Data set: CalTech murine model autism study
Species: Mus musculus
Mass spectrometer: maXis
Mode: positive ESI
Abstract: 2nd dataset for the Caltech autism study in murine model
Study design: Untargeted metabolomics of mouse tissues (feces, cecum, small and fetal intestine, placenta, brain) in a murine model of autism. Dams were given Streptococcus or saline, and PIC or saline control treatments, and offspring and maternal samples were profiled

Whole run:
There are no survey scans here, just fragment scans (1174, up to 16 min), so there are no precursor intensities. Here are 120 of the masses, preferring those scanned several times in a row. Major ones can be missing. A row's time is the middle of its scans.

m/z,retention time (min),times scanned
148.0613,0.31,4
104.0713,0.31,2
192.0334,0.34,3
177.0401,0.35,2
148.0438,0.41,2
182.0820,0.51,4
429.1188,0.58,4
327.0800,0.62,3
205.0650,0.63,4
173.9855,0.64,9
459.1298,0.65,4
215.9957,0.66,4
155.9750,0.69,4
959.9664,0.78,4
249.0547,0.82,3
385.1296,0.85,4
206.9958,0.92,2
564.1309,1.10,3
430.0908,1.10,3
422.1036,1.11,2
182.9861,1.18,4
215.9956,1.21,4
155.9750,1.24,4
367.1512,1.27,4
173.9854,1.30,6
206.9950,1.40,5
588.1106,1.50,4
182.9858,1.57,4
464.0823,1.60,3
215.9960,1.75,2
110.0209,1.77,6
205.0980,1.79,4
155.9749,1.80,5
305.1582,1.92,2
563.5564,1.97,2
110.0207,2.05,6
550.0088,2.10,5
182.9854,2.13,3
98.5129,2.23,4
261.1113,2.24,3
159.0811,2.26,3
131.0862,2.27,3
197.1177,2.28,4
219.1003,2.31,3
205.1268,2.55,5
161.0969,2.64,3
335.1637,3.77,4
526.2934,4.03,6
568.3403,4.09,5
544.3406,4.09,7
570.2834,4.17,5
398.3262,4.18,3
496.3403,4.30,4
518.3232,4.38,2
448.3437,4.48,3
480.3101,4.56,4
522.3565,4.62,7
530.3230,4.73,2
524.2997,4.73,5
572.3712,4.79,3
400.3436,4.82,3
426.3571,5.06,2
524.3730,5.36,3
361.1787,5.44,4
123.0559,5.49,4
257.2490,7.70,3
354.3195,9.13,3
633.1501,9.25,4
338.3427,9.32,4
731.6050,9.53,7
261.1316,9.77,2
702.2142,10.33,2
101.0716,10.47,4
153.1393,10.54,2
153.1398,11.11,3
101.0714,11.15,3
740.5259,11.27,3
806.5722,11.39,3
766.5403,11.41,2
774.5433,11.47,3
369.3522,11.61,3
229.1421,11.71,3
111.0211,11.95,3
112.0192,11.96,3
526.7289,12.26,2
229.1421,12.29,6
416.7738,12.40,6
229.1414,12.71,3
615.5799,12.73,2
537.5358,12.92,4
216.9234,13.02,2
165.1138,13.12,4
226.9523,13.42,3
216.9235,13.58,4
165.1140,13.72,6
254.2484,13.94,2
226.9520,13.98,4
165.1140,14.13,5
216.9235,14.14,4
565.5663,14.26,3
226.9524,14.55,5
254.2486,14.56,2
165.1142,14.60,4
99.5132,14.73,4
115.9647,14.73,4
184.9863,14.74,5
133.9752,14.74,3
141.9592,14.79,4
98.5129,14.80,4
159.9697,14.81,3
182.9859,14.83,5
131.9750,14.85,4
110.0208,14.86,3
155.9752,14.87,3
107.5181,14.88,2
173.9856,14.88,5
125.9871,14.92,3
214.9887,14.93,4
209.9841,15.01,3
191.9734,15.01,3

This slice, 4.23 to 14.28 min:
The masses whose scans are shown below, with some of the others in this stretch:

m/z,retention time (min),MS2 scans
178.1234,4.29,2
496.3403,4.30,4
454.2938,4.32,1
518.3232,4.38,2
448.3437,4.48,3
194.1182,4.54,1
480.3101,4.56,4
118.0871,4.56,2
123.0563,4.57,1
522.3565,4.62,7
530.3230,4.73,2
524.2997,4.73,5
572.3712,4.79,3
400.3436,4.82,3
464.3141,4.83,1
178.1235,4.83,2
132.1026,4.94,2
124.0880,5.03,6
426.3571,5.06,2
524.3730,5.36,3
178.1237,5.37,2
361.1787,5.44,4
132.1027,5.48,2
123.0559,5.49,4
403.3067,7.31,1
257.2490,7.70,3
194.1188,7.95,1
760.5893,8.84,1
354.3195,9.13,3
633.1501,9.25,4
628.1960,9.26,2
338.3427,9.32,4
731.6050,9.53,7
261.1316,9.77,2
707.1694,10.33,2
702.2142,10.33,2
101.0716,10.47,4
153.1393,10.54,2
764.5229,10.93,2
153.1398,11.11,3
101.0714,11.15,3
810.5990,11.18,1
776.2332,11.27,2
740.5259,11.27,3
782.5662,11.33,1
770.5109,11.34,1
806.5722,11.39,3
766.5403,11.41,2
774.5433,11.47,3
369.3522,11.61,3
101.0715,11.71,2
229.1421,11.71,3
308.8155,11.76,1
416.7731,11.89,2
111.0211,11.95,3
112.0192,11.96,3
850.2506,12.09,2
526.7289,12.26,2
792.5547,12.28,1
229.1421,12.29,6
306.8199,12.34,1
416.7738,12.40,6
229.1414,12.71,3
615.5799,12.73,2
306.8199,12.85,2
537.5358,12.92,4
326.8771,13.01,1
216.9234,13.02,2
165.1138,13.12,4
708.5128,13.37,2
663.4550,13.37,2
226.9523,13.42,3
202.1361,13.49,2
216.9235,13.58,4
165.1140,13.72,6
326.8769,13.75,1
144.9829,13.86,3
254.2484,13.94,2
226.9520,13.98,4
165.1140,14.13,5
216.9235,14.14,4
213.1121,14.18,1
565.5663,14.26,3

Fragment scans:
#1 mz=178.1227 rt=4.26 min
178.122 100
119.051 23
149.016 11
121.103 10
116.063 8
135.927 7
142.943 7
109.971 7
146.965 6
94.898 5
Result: Best ion formula, uncertain: C11H16NO+.

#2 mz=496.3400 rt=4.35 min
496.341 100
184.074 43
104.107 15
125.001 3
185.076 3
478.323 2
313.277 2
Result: Fragments are those of a lysophosphatidylcholine. Mass fits LPC 16:0, C24H50NO7P, as [M+H]+.
Annotated peaks: m/z 496.341 C24H51NO7P+ (precursor) | m/z 184.074 C5H15NO4P+ | m/z 125.001 C2H6O4P+ | m/z 104.107 C5H14NO+

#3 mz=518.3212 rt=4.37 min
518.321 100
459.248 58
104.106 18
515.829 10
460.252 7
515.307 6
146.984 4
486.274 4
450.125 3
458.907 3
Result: Appears at about the same time as scan 2, and the two masses fit one molecule, C24H50NO7P, as [M+H]+ there and [M+Na]+ here. Likely the lipid LPC 16:0 (C24H50NO7P, [M+Na]+).
Annotated peaks: m/z 518.321 C24H50NNaO7P+ (precursor) | m/z 459.248 C21H41NaO7P+ (loss of C3H9N) | m/z 146.984 C4H4O4P+ | m/z 104.106 C5H14NO+

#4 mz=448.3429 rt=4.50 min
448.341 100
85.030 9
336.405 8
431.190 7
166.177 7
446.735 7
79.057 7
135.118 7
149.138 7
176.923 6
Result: Best ion formula, uncertain: C27H46NO4+.

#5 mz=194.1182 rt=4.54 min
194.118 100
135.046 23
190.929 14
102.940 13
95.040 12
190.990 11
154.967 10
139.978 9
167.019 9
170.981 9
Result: Best ion formula, uncertain: C11H16NO2+. A better scan would help confirm this.

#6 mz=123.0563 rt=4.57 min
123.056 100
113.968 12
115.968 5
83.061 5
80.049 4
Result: Best ion formula, uncertain: C6H7N2O+. A better scan would help confirm this.

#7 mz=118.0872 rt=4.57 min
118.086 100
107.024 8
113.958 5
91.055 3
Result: Best ion formula, uncertain: C5H12NO2+. A better scan would help confirm this.

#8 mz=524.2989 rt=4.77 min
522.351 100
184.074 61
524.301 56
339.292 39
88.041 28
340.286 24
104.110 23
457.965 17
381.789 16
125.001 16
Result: Best ion formula, uncertain: C24H47NO9P+. Some main peaks are unassigned, so the spectrum may be mixed.

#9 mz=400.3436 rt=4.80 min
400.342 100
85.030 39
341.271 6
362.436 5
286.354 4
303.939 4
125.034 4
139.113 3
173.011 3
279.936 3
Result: Best ion formula, uncertain: C23H46NO4+.

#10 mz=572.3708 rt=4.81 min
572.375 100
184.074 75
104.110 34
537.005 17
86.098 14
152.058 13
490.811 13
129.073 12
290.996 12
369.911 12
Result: Best ion formula, uncertain: C30H55NO7P+.

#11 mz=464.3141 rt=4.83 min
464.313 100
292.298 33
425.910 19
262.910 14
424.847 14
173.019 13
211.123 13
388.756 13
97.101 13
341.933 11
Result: The ion is C23H47NO6P+. A better scan would help confirm this.

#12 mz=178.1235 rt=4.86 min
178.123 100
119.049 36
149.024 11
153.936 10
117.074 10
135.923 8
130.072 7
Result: Best ion formula, uncertain: C11H16NO+. A better scan would help confirm this.

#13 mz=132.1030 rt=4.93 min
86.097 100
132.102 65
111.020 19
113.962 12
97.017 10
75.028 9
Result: Best ion formula, uncertain: C6H14NO2+.
Chance of each structure for C6H13NO2 [M+H]+: Leucine, CC(C)CC(N)C(=O)O 0.10 | Isoleucine, CCC(C)C(N)C(=O)O 0.05 | other 0.85
Annotated peaks: m/z 132.102 C6H14NO2+ (precursor) | m/z 86.097 C5H12N+ (loss of CH2O2)

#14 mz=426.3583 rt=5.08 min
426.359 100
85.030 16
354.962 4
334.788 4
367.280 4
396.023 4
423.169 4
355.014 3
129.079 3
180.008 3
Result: Best ion formula, uncertain: C25H48NO4+.

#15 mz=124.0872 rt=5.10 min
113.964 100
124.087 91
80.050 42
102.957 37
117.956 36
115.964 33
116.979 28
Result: Best ion formula, uncertain: C6H10N3+. A better scan would help confirm this.

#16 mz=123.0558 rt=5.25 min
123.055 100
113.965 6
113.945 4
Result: Best ion formula, uncertain: C6H7N2O+. A better scan would help confirm this.

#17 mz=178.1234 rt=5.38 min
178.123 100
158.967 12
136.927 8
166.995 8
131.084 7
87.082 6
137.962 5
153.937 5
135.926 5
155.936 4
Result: The ion is C11H16NO+. A better scan would help confirm this.

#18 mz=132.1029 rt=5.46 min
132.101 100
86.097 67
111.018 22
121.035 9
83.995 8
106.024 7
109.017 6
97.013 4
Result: Ion C6H14NO2+, likely [M+H]+ of C6H13NO2; structure open. Likely class: Carboxylic acids and derivatives. A better scan would help confirm this.
Chance of each structure for C6H13NO2 [M+H]+: Leucine, CC(C)CC(N)C(=O)O 0.35 | Isoleucine, CCC(C)C(N)C(=O)O 0.10 | other 0.55
Annotated peaks: m/z 132.101 C6H14NO2+ (precursor) | m/z 86.097 C5H12N+ (loss of CH2O2)

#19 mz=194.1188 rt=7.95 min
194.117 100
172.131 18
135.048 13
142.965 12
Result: Best ion formula, uncertain: C11H16NO2+. A better scan would help confirm this.

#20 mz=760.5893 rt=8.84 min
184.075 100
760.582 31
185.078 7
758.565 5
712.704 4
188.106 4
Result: Likely the lipid PC 34:1 (C42H82NO8P, [M+H]+).
Annotated peaks: m/z 760.582 C42H83NO8P+ (precursor) | m/z 188.106 C12H14NO+ | m/z 184.075 C12H10NO+

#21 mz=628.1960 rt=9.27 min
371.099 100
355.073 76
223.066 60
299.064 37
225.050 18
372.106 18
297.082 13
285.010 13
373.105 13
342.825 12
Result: Reads as siloxane background ion. A better scan would help confirm this.

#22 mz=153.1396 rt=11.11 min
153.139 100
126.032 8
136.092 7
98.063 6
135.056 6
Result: Best ion formula, uncertain: C9H17N2+. A better scan would help confirm this.

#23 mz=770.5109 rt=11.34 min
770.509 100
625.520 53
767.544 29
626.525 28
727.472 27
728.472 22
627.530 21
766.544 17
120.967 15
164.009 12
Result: A weak lead: PE O-40:10, C45H72NO7P, [M+H]+. A better scan would help confirm this.
Annotated peaks: m/z 770.509 C45H73NO7P+ (precursor) | m/z 727.472 C43H68O7P+ (loss of C2H5N) | m/z 625.520 C41H69O4+

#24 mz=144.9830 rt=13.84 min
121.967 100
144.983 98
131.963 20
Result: Reads as inorganic or metal-containing ion. A better scan would help confirm this.

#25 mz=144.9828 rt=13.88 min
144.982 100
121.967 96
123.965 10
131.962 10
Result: Reads as inorganic or metal-containing ion. A better scan would help confirm this.

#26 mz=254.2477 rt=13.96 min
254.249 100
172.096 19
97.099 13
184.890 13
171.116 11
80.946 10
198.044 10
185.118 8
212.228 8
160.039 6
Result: Best ion formula, uncertain: C16H32NO+. A better scan would help confirm this.

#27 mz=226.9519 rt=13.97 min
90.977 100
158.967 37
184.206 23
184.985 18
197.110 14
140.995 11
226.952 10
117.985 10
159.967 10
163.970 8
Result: Reads as salt cluster ion. A better scan would help confirm this.

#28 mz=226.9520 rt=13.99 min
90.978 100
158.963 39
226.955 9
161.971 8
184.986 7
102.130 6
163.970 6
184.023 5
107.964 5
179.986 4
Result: Reads as salt cluster ion.

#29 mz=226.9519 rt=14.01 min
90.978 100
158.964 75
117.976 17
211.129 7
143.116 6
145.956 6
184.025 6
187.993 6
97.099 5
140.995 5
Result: Reads as salt cluster ion.

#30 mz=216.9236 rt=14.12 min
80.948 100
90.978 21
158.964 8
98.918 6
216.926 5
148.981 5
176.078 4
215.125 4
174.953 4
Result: Reads as inorganic or metal-containing ion.

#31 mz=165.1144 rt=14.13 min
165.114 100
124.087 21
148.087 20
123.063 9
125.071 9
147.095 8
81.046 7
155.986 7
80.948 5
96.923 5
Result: Best ion formula, uncertain: C8H13N4+. A better scan would help confirm this.
Annotated peaks: m/z 165.114 C8H13N4+ (precursor) | m/z 148.087 C8H10N3+ (loss of NH3) | m/z 124.087 C6H10N3+ (loss of C2H3N) | m/z 81.046 C4H5N2+ (loss of C4H8N2)

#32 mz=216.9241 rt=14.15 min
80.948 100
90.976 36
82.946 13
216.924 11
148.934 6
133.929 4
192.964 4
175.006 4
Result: Likely salt cluster ion: C2O2ClF3Na3+.

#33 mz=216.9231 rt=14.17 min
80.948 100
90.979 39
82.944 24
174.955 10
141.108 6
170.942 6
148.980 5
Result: Likely salt cluster ion: C2O2ClF3Na3+.

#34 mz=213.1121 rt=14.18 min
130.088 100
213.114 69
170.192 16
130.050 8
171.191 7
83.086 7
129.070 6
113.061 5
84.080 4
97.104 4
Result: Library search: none. No confident formula.

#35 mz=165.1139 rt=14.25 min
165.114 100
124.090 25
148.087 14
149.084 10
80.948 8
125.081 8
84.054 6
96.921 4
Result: Best ion formula, uncertain: C8H13N4+. A better scan would help confirm this.

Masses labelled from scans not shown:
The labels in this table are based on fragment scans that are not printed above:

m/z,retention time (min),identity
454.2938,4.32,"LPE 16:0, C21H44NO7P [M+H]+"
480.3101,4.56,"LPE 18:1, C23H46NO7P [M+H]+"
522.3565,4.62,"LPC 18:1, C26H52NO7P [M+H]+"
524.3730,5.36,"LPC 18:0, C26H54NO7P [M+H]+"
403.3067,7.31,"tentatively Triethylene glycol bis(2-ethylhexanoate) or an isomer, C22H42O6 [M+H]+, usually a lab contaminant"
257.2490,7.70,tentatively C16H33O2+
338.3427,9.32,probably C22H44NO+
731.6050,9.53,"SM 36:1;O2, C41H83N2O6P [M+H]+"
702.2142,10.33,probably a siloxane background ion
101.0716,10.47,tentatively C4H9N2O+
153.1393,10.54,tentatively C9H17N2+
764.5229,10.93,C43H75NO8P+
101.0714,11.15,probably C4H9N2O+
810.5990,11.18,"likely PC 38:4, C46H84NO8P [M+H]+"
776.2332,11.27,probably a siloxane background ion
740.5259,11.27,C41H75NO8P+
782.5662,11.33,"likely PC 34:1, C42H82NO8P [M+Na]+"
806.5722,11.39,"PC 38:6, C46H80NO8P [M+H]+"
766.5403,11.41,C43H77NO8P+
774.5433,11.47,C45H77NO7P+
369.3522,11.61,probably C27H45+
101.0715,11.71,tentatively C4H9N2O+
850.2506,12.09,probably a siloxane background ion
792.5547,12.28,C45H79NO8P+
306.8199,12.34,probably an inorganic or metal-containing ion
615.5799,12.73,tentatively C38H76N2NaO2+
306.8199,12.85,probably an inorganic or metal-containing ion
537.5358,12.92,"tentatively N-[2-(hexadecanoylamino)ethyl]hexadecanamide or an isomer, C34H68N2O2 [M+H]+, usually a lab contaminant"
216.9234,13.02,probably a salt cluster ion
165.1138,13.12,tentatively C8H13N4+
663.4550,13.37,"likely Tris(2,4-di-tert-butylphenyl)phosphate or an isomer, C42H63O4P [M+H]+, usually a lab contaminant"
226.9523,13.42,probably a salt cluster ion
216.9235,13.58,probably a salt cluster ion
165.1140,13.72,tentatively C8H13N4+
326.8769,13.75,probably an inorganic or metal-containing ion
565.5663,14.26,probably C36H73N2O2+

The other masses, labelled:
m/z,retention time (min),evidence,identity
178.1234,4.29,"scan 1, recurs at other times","tentatively C11H16NO+ (perhaps background, or a peak's tail)"
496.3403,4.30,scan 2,"LPC 16:0, C24H50NO7P [M+H]+"
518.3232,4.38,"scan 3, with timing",probably [M+Na]+ of the molecule that gives 496.3403 (LPC 16:0)
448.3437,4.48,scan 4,tentatively C27H46NO4+
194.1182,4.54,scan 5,tentatively C11H16NO2+
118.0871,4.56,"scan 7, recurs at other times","tentatively C5H12NO2+ (perhaps background, or a peak's tail)"
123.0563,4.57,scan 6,tentatively C6H7N2O+
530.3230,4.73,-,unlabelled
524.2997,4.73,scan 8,tentatively C24H47NO9P+ (the spectrum may be mixed)
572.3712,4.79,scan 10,tentatively C30H55NO7P+
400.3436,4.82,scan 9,tentatively C23H46NO4+
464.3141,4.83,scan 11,probably C23H47NO6P+
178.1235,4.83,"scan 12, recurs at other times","tentatively C11H16NO+ (perhaps background, or a peak's tail)"
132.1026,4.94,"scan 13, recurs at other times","tentatively C6H14NO2+ (perhaps background, or a peak's tail)"
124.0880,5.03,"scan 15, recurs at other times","tentatively C6H10N3+ (perhaps background, or a peak's tail)"
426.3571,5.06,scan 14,tentatively C25H48NO4+
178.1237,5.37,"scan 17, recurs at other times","probably C11H16NO+ (perhaps background, or a peak's tail)"
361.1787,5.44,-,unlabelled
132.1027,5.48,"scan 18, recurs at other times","probably C6H13NO2 [M+H]+ (perhaps background, or a peak's tail)"
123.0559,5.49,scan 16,tentatively C6H7N2O+
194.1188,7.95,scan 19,tentatively C11H16NO2+
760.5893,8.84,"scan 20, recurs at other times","likely PC 34:1, C42H82NO8P [M+H]+ (perhaps background, or a peak's tail)"
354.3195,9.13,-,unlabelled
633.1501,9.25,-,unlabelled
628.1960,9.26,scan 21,probably a siloxane background ion
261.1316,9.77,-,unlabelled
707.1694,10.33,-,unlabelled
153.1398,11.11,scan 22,tentatively C9H17N2+
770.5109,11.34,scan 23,"tentatively PE O-40:10, C45H72NO7P [M+H]+"
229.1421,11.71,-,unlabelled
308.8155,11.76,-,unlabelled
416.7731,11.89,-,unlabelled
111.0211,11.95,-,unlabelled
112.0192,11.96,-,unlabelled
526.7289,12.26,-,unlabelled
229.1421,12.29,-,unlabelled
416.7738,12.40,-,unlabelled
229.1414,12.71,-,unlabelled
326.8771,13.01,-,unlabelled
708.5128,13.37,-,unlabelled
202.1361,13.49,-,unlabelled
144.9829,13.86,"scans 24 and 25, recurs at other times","probably an inorganic or metal-containing ion (perhaps background, or a peak's tail)"
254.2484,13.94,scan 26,tentatively C16H32NO+
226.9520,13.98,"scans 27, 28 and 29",probably a salt cluster ion
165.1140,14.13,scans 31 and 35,tentatively C8H13N4+
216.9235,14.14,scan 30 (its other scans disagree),probably an inorganic or metal-containing ion
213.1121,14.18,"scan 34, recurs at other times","unlabelled (perhaps background, or a peak's tail)"

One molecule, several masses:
- At 4.30 min, 2 masses probably come from one molecule, LPC 16:0 (C24H50NO7P): 496.3403 [M+H]+ and 518.3232 [M+Na]+.